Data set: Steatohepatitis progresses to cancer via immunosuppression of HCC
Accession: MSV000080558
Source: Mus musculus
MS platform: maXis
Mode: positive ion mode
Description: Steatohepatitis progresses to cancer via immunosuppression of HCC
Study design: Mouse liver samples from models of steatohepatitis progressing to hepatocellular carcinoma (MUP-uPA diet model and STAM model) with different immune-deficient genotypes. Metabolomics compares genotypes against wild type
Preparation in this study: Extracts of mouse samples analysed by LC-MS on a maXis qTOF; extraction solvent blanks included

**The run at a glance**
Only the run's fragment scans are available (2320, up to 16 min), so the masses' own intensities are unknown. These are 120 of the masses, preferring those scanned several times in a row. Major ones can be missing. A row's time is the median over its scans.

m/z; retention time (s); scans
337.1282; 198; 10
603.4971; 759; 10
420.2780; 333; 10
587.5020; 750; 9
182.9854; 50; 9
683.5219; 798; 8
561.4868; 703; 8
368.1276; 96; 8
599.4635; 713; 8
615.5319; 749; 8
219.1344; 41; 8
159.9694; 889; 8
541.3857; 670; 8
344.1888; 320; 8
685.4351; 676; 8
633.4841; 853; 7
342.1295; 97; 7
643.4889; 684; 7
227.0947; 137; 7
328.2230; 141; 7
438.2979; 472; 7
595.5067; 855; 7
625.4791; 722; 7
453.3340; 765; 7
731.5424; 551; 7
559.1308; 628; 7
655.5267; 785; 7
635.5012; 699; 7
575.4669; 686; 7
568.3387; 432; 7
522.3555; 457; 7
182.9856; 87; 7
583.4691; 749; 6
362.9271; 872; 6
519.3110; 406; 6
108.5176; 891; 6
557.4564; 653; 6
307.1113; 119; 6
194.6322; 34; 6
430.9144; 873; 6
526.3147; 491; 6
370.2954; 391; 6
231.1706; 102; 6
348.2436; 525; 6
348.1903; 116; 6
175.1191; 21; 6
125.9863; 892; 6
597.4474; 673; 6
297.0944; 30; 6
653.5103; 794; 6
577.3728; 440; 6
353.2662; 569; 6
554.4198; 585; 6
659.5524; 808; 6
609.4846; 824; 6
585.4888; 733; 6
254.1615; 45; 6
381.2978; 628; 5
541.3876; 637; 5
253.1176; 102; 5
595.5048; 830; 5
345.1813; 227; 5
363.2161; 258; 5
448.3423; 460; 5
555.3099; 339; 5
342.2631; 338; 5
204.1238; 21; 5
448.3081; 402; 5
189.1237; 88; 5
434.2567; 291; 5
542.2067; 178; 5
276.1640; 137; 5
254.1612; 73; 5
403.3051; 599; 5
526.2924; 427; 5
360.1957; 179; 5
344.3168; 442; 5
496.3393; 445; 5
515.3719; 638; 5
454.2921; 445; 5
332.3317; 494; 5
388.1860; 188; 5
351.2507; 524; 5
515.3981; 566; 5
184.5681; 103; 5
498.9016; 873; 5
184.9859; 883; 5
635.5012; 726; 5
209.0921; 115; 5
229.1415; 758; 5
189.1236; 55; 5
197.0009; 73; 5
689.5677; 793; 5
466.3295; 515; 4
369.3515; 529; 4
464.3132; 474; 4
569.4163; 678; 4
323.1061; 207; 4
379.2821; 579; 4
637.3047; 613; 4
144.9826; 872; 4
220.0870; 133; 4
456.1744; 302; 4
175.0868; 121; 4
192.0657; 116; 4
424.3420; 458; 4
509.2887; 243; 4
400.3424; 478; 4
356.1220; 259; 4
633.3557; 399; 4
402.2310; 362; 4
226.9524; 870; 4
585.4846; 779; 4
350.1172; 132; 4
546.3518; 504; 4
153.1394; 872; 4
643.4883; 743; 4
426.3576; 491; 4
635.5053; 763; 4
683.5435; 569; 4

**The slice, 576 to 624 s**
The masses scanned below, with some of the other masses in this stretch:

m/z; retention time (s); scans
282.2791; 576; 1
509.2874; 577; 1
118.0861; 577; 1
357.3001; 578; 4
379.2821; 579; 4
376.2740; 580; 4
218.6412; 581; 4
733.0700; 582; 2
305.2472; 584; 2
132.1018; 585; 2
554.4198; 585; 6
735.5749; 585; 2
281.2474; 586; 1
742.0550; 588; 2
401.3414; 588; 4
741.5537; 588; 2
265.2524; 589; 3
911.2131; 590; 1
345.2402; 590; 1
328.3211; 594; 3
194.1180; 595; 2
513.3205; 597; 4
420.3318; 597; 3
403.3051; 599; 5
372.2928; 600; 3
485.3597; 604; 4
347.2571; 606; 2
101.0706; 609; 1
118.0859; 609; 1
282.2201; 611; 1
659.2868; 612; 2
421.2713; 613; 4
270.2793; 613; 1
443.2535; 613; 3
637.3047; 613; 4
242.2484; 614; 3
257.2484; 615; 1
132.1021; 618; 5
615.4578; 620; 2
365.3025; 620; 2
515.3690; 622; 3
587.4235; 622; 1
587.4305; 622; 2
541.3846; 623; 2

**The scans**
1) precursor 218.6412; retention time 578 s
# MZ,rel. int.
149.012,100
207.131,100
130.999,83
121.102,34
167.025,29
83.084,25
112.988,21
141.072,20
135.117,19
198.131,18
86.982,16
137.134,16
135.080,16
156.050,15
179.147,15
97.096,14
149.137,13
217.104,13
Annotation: No formula scored well. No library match.

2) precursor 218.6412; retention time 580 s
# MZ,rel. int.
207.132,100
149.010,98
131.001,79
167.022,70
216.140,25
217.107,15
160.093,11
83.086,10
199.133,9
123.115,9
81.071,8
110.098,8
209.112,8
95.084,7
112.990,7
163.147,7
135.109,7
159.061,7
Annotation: No formula scored well. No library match.

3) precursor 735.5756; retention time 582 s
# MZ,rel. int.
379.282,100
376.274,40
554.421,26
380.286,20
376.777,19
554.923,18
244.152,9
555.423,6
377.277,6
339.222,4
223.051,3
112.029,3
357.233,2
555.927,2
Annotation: Tentative composition C42H80NaO8+. This scan alone may not settle the call.

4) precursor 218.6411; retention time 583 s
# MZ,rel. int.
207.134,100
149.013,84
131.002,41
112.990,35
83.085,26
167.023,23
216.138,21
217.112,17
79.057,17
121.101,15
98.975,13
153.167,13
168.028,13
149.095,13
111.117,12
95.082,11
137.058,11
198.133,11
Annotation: No formula scored well. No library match.

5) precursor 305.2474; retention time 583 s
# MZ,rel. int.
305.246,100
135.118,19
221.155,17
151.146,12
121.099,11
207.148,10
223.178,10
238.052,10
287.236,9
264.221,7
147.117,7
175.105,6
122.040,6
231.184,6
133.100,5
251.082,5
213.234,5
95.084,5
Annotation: Ion formula C20H33O2+; adduct and structure open.

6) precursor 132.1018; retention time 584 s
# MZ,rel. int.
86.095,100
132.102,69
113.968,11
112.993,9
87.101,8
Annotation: [M+H]+ of C6H13NO2; a weak lead is Leucine, CC(C)CC(N)C(=O)O or something close to it. Class: Carboxylic acids and derivatives.
Assigned peaks: 132.102 = C6H14NO2+ precursor | 86.095 = C5H12N+ (CH2O2 lost)

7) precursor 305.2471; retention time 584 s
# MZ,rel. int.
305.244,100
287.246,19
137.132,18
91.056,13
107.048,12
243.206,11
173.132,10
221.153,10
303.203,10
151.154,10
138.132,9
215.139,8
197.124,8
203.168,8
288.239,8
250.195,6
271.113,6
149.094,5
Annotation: Ion formula C20H33O2+; adduct and structure open. This scan alone may not settle the call.

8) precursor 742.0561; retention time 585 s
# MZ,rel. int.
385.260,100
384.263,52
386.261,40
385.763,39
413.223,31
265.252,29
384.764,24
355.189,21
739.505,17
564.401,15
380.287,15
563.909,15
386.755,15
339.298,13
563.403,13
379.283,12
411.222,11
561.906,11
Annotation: No formula scored well. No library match.

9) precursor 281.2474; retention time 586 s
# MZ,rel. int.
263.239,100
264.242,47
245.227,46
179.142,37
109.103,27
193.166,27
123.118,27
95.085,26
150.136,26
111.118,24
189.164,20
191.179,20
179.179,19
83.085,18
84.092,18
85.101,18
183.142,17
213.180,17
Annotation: C18H33O2+; most likely C18H32O2 as [M+H]+. No structure assigned.
Assigned peaks: 263.239 = C18H31O+ (H2O lost) | 245.227 = C18H29+ (2 H2O lost) | 191.179 = C14H23+ (C4H10O2 lost) | 179.179 = C13H23+ (C5H10O2 lost) | 179.142 = C12H19O+ (C6H14O lost) | 123.118 = C9H15+ (C9H18O2 lost) | 111.118 = C8H15+ (C10H18O2 lost) | 109.103 = C8H13+ (C10H20O2 lost) | 95.085 = C7H11+ (C11H22O2 lost) | 85.101 = C6H13+ (C12H20O2 lost) | 83.085 = C6H11+ (C12H22O2 lost)

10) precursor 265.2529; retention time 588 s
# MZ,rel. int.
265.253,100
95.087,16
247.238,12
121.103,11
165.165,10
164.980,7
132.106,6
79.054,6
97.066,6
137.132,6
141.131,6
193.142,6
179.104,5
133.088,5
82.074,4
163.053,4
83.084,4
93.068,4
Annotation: Ion formula C18H33O+; adduct and structure open.

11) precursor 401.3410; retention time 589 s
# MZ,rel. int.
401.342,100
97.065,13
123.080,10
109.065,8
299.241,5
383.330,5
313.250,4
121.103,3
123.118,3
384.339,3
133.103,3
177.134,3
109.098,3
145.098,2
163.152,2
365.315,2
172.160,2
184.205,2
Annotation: Tentative composition C27H45O2+. Class: Steroids and steroid derivatives.
Assigned peaks: 401.342 = C27H45O2+ precursor | 383.330 = C27H43O+ (H2O lost) | 313.250 = C22H33O+ (C5H12O lost) | 123.118 = C9H15+ | 123.080 = C8H11O+ | 109.065 = C7H9O+ | 97.065 = C6H9O+
Structure candidates for C27H44O2 [M+H]+, most likely first: CC(C)CCCC(C)C1(O)CCC2C3CCC4=CC(=O)CCC4(C)C3CCC21C, p=0.05 | CCC(CCC(C)(C)O)C1CCC2C3CCC4=CC(=O)CCC4(C)C3CCC12C, p=0.03 | alfacalcidol, C=C1C(=CC=C2CCCC3(C)C2CCC3C(C)CCCC(C)C)CC(O)CC1O, p=0.03 | none of these, p=0.89

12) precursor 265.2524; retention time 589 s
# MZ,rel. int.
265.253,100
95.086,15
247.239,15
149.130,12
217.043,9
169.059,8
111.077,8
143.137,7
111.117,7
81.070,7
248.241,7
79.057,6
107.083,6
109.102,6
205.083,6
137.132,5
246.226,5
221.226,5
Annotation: Ion formula C18H33O+; adduct and structure open.

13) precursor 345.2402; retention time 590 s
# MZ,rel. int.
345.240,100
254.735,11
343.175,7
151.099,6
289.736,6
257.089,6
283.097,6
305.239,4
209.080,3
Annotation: Ion formula C20H34NaO3+; adduct and structure open. Another ion of the same compound would help confirm this.

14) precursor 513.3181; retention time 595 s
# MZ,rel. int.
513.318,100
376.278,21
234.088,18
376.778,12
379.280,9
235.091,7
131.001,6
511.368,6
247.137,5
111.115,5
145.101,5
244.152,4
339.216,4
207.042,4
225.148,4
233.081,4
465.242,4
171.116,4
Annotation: C29H46NaO6+; most likely C29H46O6 as [M+Na]+. No structure assigned. This scan alone may not settle the call.
Assigned peaks: 513.318 = C29H46NaO6+ precursor | 379.280 = C21H40NaO4+ (C8H6O2 lost) | 145.101 = C11H13+

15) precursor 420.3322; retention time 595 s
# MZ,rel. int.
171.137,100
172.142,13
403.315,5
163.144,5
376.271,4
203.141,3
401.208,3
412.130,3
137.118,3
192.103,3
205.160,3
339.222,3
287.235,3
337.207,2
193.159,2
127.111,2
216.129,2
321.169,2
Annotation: Tentative composition C22H46NO6+. This scan alone may not settle the call.
Assigned peaks: 376.271 = C19H38NO6+ (C3H8 lost) | 171.137 = C10H19O2+

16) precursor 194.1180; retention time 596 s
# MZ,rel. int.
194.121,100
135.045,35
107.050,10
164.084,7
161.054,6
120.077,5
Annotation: Neutral losses: C3H9N to 135.045. Tentative formulas, best first: C11H16NO2+ 0.60. If right, neutral C11H15NO2, [M+H]+. Under C11H16NO2+: assigned product ions: 135.045 C8H7O2+, 107.050 C7H7O+. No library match.

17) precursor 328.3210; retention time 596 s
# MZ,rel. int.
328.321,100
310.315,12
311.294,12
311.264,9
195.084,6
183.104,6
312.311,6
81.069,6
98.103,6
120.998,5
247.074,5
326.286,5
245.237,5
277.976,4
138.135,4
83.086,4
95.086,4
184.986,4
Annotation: Tentative composition C20H42NO2+.

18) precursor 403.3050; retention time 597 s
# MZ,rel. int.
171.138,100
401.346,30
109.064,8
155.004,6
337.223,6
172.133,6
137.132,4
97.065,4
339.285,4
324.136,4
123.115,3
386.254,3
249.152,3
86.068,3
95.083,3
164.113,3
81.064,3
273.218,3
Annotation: C22H43O6+; most likely C22H42O6 as [M+H]+. No structure assigned.
Assigned peaks: 171.138 = C10H19O2+ | 137.132 = C10H17+ | 109.064 = C7H9O+ | 97.065 = C6H9O+
Structure candidates for C22H42O6 [M+H]+, most likely first: Triethylene glycol bis(2-ethylhexanoate), CCCCC(CC)C(=O)OCCOCCOCCOC(=O)C(CC)CCCC, p=0.14 | none of these, p=0.86

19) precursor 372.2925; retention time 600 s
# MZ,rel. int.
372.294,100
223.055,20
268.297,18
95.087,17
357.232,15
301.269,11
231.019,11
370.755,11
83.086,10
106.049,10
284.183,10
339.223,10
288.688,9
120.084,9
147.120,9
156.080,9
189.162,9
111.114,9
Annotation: Ion formula C21H42NO2S+; adduct and structure open. This scan alone may not settle the call.

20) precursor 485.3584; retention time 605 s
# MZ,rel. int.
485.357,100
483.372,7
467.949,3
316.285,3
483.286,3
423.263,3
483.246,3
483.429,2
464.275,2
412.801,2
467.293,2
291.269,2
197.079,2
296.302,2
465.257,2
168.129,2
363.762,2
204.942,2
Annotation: Tentative composition C29H50NaO4+. Another ion of the same compound would help confirm this.

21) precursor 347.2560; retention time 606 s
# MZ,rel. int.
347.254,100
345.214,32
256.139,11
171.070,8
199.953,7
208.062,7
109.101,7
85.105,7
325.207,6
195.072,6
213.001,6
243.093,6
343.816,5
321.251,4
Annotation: Tentative composition C20H36NaO3+. This scan alone may not settle the call.

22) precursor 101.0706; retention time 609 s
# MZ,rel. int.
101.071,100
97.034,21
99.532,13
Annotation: Tentative composition C4H9N2O+. This scan alone may not settle the call.

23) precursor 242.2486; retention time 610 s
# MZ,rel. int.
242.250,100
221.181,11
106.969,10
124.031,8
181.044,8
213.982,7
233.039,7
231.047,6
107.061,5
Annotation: Ion formula C15H32NO+; adduct and structure open. This scan alone may not settle the call.

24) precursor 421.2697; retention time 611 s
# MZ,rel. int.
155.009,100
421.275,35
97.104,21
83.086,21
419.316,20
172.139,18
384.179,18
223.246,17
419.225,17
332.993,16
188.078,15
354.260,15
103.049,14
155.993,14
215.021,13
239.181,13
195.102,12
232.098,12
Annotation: Tentative composition C21H42O6P+. This scan alone may not settle the call. Much of the strong signal is not assigned to this ion.

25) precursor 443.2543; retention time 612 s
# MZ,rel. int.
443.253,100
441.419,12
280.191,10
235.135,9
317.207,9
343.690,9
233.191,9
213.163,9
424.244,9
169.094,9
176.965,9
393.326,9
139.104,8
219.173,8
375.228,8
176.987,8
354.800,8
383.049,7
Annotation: Tentative composition C21H41NaO6P+. Another ion of the same compound would help confirm this.

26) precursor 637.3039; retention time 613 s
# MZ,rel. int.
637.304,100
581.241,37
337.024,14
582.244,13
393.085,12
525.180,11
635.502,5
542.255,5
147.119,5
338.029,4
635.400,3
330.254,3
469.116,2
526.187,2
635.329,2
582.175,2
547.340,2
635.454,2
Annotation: Tentative composition C33H51O8P2+.
Assigned peaks: 637.304 = C33H51O8P2+ precursor | 581.241 = C29H43O8P2+ (C4H8 lost) | 525.180 = C25H35O8P2+ (C8H16 lost) | 469.116 = C21H27O8P2+ (C12H24 lost) | 393.085 = C15H23O8P2+
Structure candidates for C33H50O8P2 [M+H]+, most likely first: CC(C)(C)c1ccc(OP2(=O)OCC3(CO2)COP(=O)(Oc2ccc(C(C)(C)C)cc2C(C)(C)C)OC3)c(C(C)(C)C)c1, p=0.47 | none of these, p=0.53

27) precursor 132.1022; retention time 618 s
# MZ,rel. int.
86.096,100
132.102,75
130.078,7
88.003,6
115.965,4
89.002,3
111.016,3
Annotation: C6H14NO2+; most likely C6H13NO2 as [M+H]+. No structure assigned. Class: Carboxylic acids and derivatives.
Assigned peaks: 132.102 = C6H14NO2+ precursor | 86.096 = C5H12N+ (CH2O2 lost)
Structure candidates for C6H13NO2 [M+H]+, most likely first: Leucine, CC(C)CC(N)C(=O)O, p=0.07 | Isoleucine, CCC(C)C(N)C(=O)O, p=0.06 | Norleucine, CCCCC(N)C(=O)O, p=0.04 | none of these, p=0.83

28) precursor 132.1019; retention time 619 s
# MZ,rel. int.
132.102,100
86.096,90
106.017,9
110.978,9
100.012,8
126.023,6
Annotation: C6H14NO2+; most likely C6H13NO2 as [M+H]+. No structure assigned. Class: Carboxylic acids and derivatives.
Assigned peaks: 132.102 = C6H14NO2+ precursor | 86.096 = C5H12N+ (CH2O2 lost)

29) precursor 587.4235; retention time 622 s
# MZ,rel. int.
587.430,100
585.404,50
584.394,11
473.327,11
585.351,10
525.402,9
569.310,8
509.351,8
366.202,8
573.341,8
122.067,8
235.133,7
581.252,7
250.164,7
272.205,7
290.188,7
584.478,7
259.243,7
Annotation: Tentative composition C34H60NaO6+. This scan alone may not settle the call.

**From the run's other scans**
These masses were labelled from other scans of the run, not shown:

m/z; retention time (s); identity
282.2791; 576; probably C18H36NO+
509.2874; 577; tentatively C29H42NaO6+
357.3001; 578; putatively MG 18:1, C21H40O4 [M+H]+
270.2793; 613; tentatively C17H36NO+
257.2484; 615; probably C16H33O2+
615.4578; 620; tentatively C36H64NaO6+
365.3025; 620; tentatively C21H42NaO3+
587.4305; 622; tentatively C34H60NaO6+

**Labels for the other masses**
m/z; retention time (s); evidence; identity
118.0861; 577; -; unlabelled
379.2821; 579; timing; probably [M+Na]+ of the molecule that gives 357.3001 (putatively MG 18:1)
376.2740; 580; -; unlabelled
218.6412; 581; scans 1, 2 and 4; unlabelled
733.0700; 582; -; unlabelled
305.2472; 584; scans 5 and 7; probably C20H33O2+
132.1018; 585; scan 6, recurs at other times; tentatively Leucine or an isomer, C6H13NO2 [M+H]+ (perhaps background, or a peak's tail)
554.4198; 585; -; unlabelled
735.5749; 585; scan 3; tentatively C42H80NaO8+
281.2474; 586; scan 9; probably C18H32O2 [M+H]+
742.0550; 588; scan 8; unlabelled
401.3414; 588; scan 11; tentatively C27H45O2+
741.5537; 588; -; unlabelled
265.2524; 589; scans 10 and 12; probably C18H33O+
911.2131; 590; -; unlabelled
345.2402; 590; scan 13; probably C20H34NaO3+
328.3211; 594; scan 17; tentatively C20H42NO2+
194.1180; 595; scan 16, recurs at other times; unlabelled (perhaps background, or a peak's tail)
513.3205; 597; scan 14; probably C29H46O6 [M+Na]+
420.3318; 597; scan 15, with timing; probably [M+NH4]+ of the molecule that gives 403.3051 (C22H42O6)
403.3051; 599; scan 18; probably C22H42O6 [M+H]+
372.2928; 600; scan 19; probably C21H42NO2S+
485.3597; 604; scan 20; tentatively C29H50NaO4+
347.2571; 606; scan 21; tentatively C20H36NaO3+
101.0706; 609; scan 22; tentatively C4H9N2O+
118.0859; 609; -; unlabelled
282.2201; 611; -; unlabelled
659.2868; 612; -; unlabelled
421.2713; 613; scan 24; tentatively C21H42O6P+ (the spectrum may be mixed)
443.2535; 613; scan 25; tentatively C21H41NaO6P+
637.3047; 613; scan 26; tentatively C33H51O8P2+
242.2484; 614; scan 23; probably C15H32NO+
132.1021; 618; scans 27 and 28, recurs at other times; probably C6H13NO2 [M+H]+ (perhaps background, or a peak's tail)
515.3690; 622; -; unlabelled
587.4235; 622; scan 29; tentatively C34H60NaO6+
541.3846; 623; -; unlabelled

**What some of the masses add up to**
- At 578 s, 2 masses probably come from one molecule, putatively MG 18:1 (C21H40O4): 357.3001 [M+H]+ and 379.2821 [M+Na]+.
- At 599 s, 2 masses probably come from one molecule, C22H42O6: 403.3051 [M+H]+ and 420.3318 [M+NH4]+.